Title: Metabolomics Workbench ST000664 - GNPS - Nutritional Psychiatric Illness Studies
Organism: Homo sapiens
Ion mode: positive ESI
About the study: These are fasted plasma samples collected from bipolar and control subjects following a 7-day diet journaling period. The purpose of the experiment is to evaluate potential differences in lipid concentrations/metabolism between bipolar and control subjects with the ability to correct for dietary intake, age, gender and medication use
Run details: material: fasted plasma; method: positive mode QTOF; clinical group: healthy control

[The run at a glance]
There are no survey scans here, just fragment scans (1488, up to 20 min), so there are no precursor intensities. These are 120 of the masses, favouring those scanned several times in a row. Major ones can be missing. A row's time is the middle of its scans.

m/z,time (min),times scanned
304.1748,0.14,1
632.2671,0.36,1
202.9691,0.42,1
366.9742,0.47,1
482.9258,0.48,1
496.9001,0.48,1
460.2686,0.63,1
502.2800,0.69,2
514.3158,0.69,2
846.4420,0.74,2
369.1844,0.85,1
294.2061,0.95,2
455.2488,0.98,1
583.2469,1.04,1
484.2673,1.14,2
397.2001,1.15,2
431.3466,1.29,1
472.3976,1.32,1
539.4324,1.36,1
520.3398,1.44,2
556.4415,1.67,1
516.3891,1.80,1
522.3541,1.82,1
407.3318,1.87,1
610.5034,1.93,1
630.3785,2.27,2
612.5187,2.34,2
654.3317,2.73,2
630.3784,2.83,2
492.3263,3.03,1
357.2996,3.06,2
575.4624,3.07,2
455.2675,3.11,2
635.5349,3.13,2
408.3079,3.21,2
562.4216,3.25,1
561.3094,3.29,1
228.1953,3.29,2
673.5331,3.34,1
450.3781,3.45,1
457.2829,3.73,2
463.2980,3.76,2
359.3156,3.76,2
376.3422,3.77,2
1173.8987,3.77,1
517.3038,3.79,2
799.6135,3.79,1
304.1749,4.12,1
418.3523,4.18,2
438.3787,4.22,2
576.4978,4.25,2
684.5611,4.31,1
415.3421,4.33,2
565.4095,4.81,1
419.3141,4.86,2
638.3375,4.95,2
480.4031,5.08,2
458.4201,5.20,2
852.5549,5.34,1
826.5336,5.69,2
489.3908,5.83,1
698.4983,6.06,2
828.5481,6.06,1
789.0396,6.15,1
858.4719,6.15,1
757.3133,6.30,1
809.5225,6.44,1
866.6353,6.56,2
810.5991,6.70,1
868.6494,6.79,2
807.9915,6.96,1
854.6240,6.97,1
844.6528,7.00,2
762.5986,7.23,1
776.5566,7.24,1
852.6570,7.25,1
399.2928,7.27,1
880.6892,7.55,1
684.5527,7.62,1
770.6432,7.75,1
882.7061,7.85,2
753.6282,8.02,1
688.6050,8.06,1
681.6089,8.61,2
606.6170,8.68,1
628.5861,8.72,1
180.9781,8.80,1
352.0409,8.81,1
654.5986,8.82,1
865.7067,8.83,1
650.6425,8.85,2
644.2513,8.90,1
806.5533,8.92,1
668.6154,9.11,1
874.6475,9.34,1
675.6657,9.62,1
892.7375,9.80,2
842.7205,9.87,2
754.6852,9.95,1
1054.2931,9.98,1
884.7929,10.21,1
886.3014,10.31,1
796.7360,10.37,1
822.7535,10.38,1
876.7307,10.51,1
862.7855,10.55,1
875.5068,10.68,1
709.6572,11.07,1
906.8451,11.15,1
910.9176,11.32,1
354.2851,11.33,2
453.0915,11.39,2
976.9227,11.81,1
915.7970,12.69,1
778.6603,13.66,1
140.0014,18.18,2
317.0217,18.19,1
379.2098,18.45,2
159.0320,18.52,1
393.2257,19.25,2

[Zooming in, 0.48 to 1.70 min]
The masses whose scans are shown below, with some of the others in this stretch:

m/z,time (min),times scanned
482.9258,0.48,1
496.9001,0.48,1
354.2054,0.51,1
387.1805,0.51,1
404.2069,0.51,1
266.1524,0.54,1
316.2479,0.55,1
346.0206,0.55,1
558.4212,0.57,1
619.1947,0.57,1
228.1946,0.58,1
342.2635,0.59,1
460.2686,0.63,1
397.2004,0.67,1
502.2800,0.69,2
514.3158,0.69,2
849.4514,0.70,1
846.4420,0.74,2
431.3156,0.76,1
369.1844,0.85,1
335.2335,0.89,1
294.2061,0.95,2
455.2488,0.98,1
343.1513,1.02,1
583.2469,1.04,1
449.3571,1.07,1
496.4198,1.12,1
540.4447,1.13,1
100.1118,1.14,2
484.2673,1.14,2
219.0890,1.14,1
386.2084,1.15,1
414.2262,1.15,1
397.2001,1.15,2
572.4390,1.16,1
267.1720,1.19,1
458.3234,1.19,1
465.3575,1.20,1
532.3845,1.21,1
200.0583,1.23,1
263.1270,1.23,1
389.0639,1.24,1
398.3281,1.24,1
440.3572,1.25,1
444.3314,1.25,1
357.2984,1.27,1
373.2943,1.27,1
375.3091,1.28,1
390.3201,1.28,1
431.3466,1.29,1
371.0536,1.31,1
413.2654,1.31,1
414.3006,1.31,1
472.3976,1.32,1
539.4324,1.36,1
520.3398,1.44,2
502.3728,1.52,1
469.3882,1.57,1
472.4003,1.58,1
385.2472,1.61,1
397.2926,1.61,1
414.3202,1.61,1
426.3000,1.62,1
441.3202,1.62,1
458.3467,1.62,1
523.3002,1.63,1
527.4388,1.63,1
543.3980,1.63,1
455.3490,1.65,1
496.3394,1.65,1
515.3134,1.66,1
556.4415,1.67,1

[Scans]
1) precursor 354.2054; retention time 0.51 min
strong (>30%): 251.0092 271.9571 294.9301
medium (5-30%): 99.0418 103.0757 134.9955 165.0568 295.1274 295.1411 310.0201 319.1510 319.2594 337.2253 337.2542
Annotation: Tentative composition C22H28NO3+.

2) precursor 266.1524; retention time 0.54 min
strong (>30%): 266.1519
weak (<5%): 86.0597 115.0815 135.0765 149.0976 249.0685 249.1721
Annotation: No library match. No confident formula. Low-mass fragments fit 149.0976 C10H13O+, 86.0597 C4H8NO+.

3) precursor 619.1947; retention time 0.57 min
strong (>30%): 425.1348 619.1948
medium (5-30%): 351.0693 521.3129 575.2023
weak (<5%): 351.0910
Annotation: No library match. Candidate ion formulas, none certain: C25H35N2O16+, score 0.12.

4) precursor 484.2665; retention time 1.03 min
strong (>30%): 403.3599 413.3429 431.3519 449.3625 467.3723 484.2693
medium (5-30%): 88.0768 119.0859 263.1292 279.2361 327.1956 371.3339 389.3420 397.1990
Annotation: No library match. No confident formula. Low-mass fragments fit 119.0859 C9H11+, 88.0768 C4H10NO+.

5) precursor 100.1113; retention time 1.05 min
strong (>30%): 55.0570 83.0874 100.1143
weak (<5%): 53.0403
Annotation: Tentative composition C6H14N+. This scan alone may not settle the call.

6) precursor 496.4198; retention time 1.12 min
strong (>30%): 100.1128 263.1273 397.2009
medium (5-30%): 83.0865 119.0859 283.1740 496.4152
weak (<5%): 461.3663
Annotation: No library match. No confident formula. Low-mass fragments fit 119.0859 C9H11+, 100.1128 C6H14N+, 83.0865 C6H11+.

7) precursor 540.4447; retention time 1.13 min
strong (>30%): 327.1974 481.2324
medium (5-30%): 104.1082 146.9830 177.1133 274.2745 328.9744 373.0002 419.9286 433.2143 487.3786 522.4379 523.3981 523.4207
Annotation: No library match. No confident formula. Neutral losses: H2O to 522.4379. Low-mass fragments fit 104.1082 C5H14NO+.

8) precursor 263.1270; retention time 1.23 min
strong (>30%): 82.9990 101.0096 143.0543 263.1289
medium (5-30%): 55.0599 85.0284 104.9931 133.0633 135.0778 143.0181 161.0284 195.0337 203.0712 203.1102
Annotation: Tentative composition C15H19O4+. This scan alone may not settle the call. Much of the strong signal is not assigned to this ion.

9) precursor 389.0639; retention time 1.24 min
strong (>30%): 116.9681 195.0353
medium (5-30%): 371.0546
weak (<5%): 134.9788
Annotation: Possibly a dimer of the ion at 195.0353. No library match. No confident formula. Neutral losses: H2O to 371.0546.

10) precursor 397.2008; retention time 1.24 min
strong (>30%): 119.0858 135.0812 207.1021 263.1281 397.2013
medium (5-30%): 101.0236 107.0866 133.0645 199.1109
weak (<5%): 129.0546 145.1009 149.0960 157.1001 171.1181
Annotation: Tentative composition C24H29O5+. Confidence 0.58.
Annotated peaks:
101.0236 C4H5O3+
107.0866 C8H11+
119.0858 C9H11+
129.0546 C6H9O3+
133.0645 C9H9O+
135.0812 C9H11O+
145.1009 C11H13+
149.0960 C10H13O+
171.1181 C13H15+
207.1021 C12H15O3+ (loss of C12H14O2)
263.1281 C15H19O4+ (loss of C9H10O)
397.2013 C24H29O5+ (precursor)
Possible structures for C24H30O6 [M+H-H2O]+ (probability):
Dimethyldibenzylidene sorbitol, Cc1ccc(C2OC3COC(c4ccc(C)c(C)c4)OC3C(C(O)CO)O2)cc1C: 0.10
Cc1cc(C)cc(C2OC3COC(c4cc(C)cc(C)c4)OC3C(C(O)CO)O2)c1: 0.03
none of these: 0.87

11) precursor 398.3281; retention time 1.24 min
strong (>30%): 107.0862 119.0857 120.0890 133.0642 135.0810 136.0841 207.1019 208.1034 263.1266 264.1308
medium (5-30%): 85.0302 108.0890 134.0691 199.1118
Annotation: Tentative composition C23H44NO4+.

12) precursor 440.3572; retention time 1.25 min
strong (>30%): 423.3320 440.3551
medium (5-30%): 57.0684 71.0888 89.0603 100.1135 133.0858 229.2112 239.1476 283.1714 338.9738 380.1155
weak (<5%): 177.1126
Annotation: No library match. No confident formula. Neutral losses: NH3 to 423.3320. Low-mass fragments fit 89.0603 C4H9O2+.

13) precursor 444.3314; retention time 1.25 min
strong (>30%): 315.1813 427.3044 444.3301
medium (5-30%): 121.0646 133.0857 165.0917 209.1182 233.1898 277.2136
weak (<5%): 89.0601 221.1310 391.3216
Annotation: Likely CC(C)(C)CC(C)(C)c1ccc(OCCOCCOCCOCCOCCO)cc1 (C24H42O6, [M+NH4]+). Confidence 0.72.
Annotated peaks:
121.0646 C8H9O+
165.0917 C10H13O2+
209.1182 C12H17O3+
233.1898 C16H25O+ from *CCOc1ccc(C(C)(C)CC(C)(C)C)cc1
315.1813 C16H27O6+ from *c1ccc(OCCOCCOCCOCCOCCO)cc1
427.3044 C24H43O6+ (loss of NH3)
444.3301 C24H46NO6+ (precursor)
Possible structures for C24H42O6 [M+NH4]+ (probability):
CC(C)(C)CC(C)(C)c1ccc(OCCOCCOCCOCCOCCO)cc1: 0.72
CCCCCC(C)(C)c1ccc(OCCOCCOCCOCCOCCO)cc1: 0.05
none of these: 0.23

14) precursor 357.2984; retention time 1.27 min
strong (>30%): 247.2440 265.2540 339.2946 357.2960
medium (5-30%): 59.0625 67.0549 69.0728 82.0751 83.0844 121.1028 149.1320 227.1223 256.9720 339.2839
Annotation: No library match. No confident formula. Low-mass fragments fit 67.0549 C5H7+.

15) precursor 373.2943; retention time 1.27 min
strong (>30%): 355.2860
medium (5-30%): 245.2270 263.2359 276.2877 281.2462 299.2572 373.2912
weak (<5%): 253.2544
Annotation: A weak lead: MG 18:1;O, C21H40O5, [M+H]+. This scan alone may not settle the call. Confidence 0.55.
Annotated peaks:
245.2270 C18H29+
253.2544 C17H33O+ (loss of C4H8O4)
299.2572 C18H35O3+ (loss of C3H6O2)
355.2860 C21H39O4+ (loss of H2O)

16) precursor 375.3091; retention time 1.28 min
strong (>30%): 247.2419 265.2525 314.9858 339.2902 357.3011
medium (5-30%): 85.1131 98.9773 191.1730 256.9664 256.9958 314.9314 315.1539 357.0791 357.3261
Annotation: Tentative composition C21H43O5+. This ion alone may not settle the call. Confidence 0.83.
Annotated peaks:
247.2419 C18H31+
265.2525 C18H33O+
339.2902 C21H39O3+ (loss of 2 H2O)
357.3011 C21H41O4+ (loss of H2O)

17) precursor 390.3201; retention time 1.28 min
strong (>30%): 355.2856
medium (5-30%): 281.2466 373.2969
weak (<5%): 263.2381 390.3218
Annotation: Comes out with scan 15, and together they fit one molecule, C21H40O5, as [M+H]+ there and [M+NH4]+ here. That would make the ion C21H44NO5+.
Annotated peaks:
263.2381 C18H31O+
281.2466 C18H33O2+
355.2856 C21H39O4+ (loss of H2O + NH3)
373.2969 C21H41O5+ (loss of NH3)
390.3218 C21H44NO5+ (precursor)

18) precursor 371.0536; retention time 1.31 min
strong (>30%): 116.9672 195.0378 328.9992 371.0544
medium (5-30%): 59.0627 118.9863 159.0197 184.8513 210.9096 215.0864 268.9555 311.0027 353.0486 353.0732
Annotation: Reads as metal adduct ion. This scan alone may not settle the call. Confidence 0.75.

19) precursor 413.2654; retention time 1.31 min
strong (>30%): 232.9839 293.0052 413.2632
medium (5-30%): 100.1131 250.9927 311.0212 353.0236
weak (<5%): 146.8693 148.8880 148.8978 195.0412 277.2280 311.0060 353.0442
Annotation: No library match. No confident formula. Low-mass fragments fit 100.1131 C6H14N+.

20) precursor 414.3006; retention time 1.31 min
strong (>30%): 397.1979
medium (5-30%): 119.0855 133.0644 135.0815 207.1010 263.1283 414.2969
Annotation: Tentative composition C26H40NO3+. This scan alone may not settle the call. Much of the strong signal is not assigned to this ion.

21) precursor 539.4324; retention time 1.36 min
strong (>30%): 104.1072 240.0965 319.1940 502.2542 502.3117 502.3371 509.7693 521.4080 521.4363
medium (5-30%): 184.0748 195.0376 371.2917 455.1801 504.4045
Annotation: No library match. No confident formula. Low-mass fragments fit 104.1072 C5H14NO+. Often a marker: 104.1072 (choline); isomers are possible.

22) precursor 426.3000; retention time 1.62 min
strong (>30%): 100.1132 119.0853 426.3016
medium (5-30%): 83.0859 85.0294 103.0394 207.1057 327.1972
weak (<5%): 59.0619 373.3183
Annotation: Tentative composition C27H40NO3+. Confidence 0.85.
Annotated peaks:
83.0859 C6H11+
85.0294 C4H5O2+
100.1132 C6H14N+
103.0394 C4H7O3+
119.0853 C9H11+
327.1972 C21H27O3+ (loss of C6H13N)
426.3016 C27H40NO3+ (precursor)

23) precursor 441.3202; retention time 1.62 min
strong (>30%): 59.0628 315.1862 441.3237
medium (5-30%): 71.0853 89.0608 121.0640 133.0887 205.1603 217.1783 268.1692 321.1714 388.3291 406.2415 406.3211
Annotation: Composition C25H45O6+; not identified further. This scan alone may not settle the call.

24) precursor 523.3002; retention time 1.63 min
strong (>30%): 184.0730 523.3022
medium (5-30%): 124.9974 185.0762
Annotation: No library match. Candidate ion formulas, none certain: C27H43N2O8+, score 0.15.

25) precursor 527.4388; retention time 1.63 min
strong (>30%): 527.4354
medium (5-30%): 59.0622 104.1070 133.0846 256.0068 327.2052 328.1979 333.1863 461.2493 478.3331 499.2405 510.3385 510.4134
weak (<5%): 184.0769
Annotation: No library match. No confident formula. Neutral losses: NH3 to 510.4134. Low-mass fragments fit 104.1070 C5H14NO+. Often a marker: 104.1070 (choline); isomers are possible.

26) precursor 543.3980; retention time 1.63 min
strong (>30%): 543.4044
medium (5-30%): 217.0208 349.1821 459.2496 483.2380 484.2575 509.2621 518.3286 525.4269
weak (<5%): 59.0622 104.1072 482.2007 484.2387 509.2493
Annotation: Tentative composition C29H55N2O7+. This ion alone may not settle the call.

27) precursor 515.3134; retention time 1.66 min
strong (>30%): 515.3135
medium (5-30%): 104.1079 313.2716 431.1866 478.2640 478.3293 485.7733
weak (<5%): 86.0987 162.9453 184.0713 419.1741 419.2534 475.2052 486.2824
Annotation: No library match. No confident formula. Low-mass fragments fit 104.1079 C5H14NO+. Often a marker: 104.1079 (choline); isomers are possible.

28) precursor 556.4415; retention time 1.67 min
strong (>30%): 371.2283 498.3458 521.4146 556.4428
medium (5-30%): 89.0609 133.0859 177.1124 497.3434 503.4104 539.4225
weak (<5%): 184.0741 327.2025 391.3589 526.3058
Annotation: [M+NH4]+ of C28H58O9; a weak lead is Octaethylene glycol monododecyl ether, CCCCCCCCCCCCOCCOCCOCCOCCOCCOCCOCCOCCO or something close to it.

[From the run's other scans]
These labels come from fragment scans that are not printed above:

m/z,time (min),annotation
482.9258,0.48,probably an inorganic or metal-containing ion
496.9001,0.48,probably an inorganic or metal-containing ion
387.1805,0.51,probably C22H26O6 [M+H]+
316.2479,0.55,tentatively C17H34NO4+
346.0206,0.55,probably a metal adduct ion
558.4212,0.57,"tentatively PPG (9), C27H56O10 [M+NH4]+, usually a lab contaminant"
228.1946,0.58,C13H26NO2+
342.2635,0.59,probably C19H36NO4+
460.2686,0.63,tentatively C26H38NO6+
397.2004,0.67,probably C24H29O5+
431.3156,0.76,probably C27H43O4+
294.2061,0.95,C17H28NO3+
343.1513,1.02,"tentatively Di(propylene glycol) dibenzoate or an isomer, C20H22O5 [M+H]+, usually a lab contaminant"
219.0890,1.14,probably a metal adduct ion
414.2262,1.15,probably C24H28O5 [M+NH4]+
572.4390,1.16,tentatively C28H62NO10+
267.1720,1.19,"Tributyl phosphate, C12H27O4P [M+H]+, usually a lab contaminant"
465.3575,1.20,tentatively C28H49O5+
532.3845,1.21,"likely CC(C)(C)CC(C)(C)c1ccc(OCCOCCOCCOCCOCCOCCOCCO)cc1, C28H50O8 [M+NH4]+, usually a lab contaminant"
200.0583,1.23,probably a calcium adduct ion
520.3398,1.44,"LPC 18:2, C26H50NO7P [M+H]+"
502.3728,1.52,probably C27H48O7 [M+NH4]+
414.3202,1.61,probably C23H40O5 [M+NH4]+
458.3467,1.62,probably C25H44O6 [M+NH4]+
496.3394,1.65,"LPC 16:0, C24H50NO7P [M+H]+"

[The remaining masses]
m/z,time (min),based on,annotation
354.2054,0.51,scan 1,tentatively C22H28NO3+
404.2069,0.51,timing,probably [M+NH4]+ of the molecule that gives 387.1805 (C22H26O6)
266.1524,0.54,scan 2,no label
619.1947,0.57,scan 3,no label
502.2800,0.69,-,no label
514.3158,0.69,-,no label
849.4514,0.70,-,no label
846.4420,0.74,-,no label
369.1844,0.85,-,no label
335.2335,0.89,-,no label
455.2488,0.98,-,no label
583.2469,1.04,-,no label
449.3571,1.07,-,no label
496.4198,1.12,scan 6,no label
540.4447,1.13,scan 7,no label
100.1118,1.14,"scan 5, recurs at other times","tentatively C6H14N+ (perhaps background, or a peak's tail)"
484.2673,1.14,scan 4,no label
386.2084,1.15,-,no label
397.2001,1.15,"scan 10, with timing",probably [M+H]+ of the molecule that gives 414.2262 (C24H28O5)
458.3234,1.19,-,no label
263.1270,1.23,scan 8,tentatively C15H19O4+ (the spectrum may be mixed)
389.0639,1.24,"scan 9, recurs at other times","no label (perhaps background, or a peak's tail)"
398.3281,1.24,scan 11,tentatively C23H44NO4+
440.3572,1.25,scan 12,no label
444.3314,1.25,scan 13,"likely CC(C)(C)CC(C)(C)c1ccc(OCCOCCOCCOCCOCCO)cc1, C24H42O6 [M+NH4]+, usually a lab contaminant"
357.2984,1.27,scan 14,no label
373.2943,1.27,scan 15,"tentatively MG 18:1;O, C21H40O5 [M+H]+"
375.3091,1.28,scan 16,tentatively C21H43O5+
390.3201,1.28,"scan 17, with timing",probably [M+NH4]+ of the molecule that gives 373.2943 (tentatively MG 18:1;O)
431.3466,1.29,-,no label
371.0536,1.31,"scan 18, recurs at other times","probably a metal adduct ion (perhaps background, or a peak's tail)"
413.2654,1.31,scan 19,no label
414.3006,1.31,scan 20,tentatively C26H40NO3+ (the spectrum may be mixed)
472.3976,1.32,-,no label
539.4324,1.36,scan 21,no label
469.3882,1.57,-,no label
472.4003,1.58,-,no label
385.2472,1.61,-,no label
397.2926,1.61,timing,probably [M+H]+ of the molecule that gives 414.3202 (C23H40O5)
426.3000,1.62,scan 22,tentatively C27H40NO3+
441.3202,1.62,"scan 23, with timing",probably [M+H]+ of the molecule that gives 458.3467 (C25H44O6)
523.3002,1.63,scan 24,no label
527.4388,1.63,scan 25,no label
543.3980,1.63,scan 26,tentatively C29H55N2O7+
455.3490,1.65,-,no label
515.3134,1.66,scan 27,no label
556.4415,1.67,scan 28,"tentatively Octaethylene glycol monododecyl ether or an isomer, C28H58O9 [M+NH4]+, usually a lab contaminant"

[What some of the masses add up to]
- At 0.51 min, 2 masses probably come from one molecule, C22H26O6: 387.1805 [M+H]+ and 404.2069 [M+NH4]+.
- At 1.15 min, 2 masses probably come from one molecule, C24H28O5: 414.2262 [M+NH4]+ and 397.2001 [M+H]+.
- At 1.27 min, 2 masses probably come from one molecule, tentatively MG 18:1;O (C21H40O5): 373.2943 [M+H]+ and 390.3201 [M+NH4]+.
- At 1.61 min, 2 masses probably come from one molecule, C23H40O5: 414.3202 [M+NH4]+ and 397.2926 [M+H]+.
- At 1.62 min, 2 masses probably come from one molecule, C25H44O6: 458.3467 [M+NH4]+ and 441.3202 [M+H]+.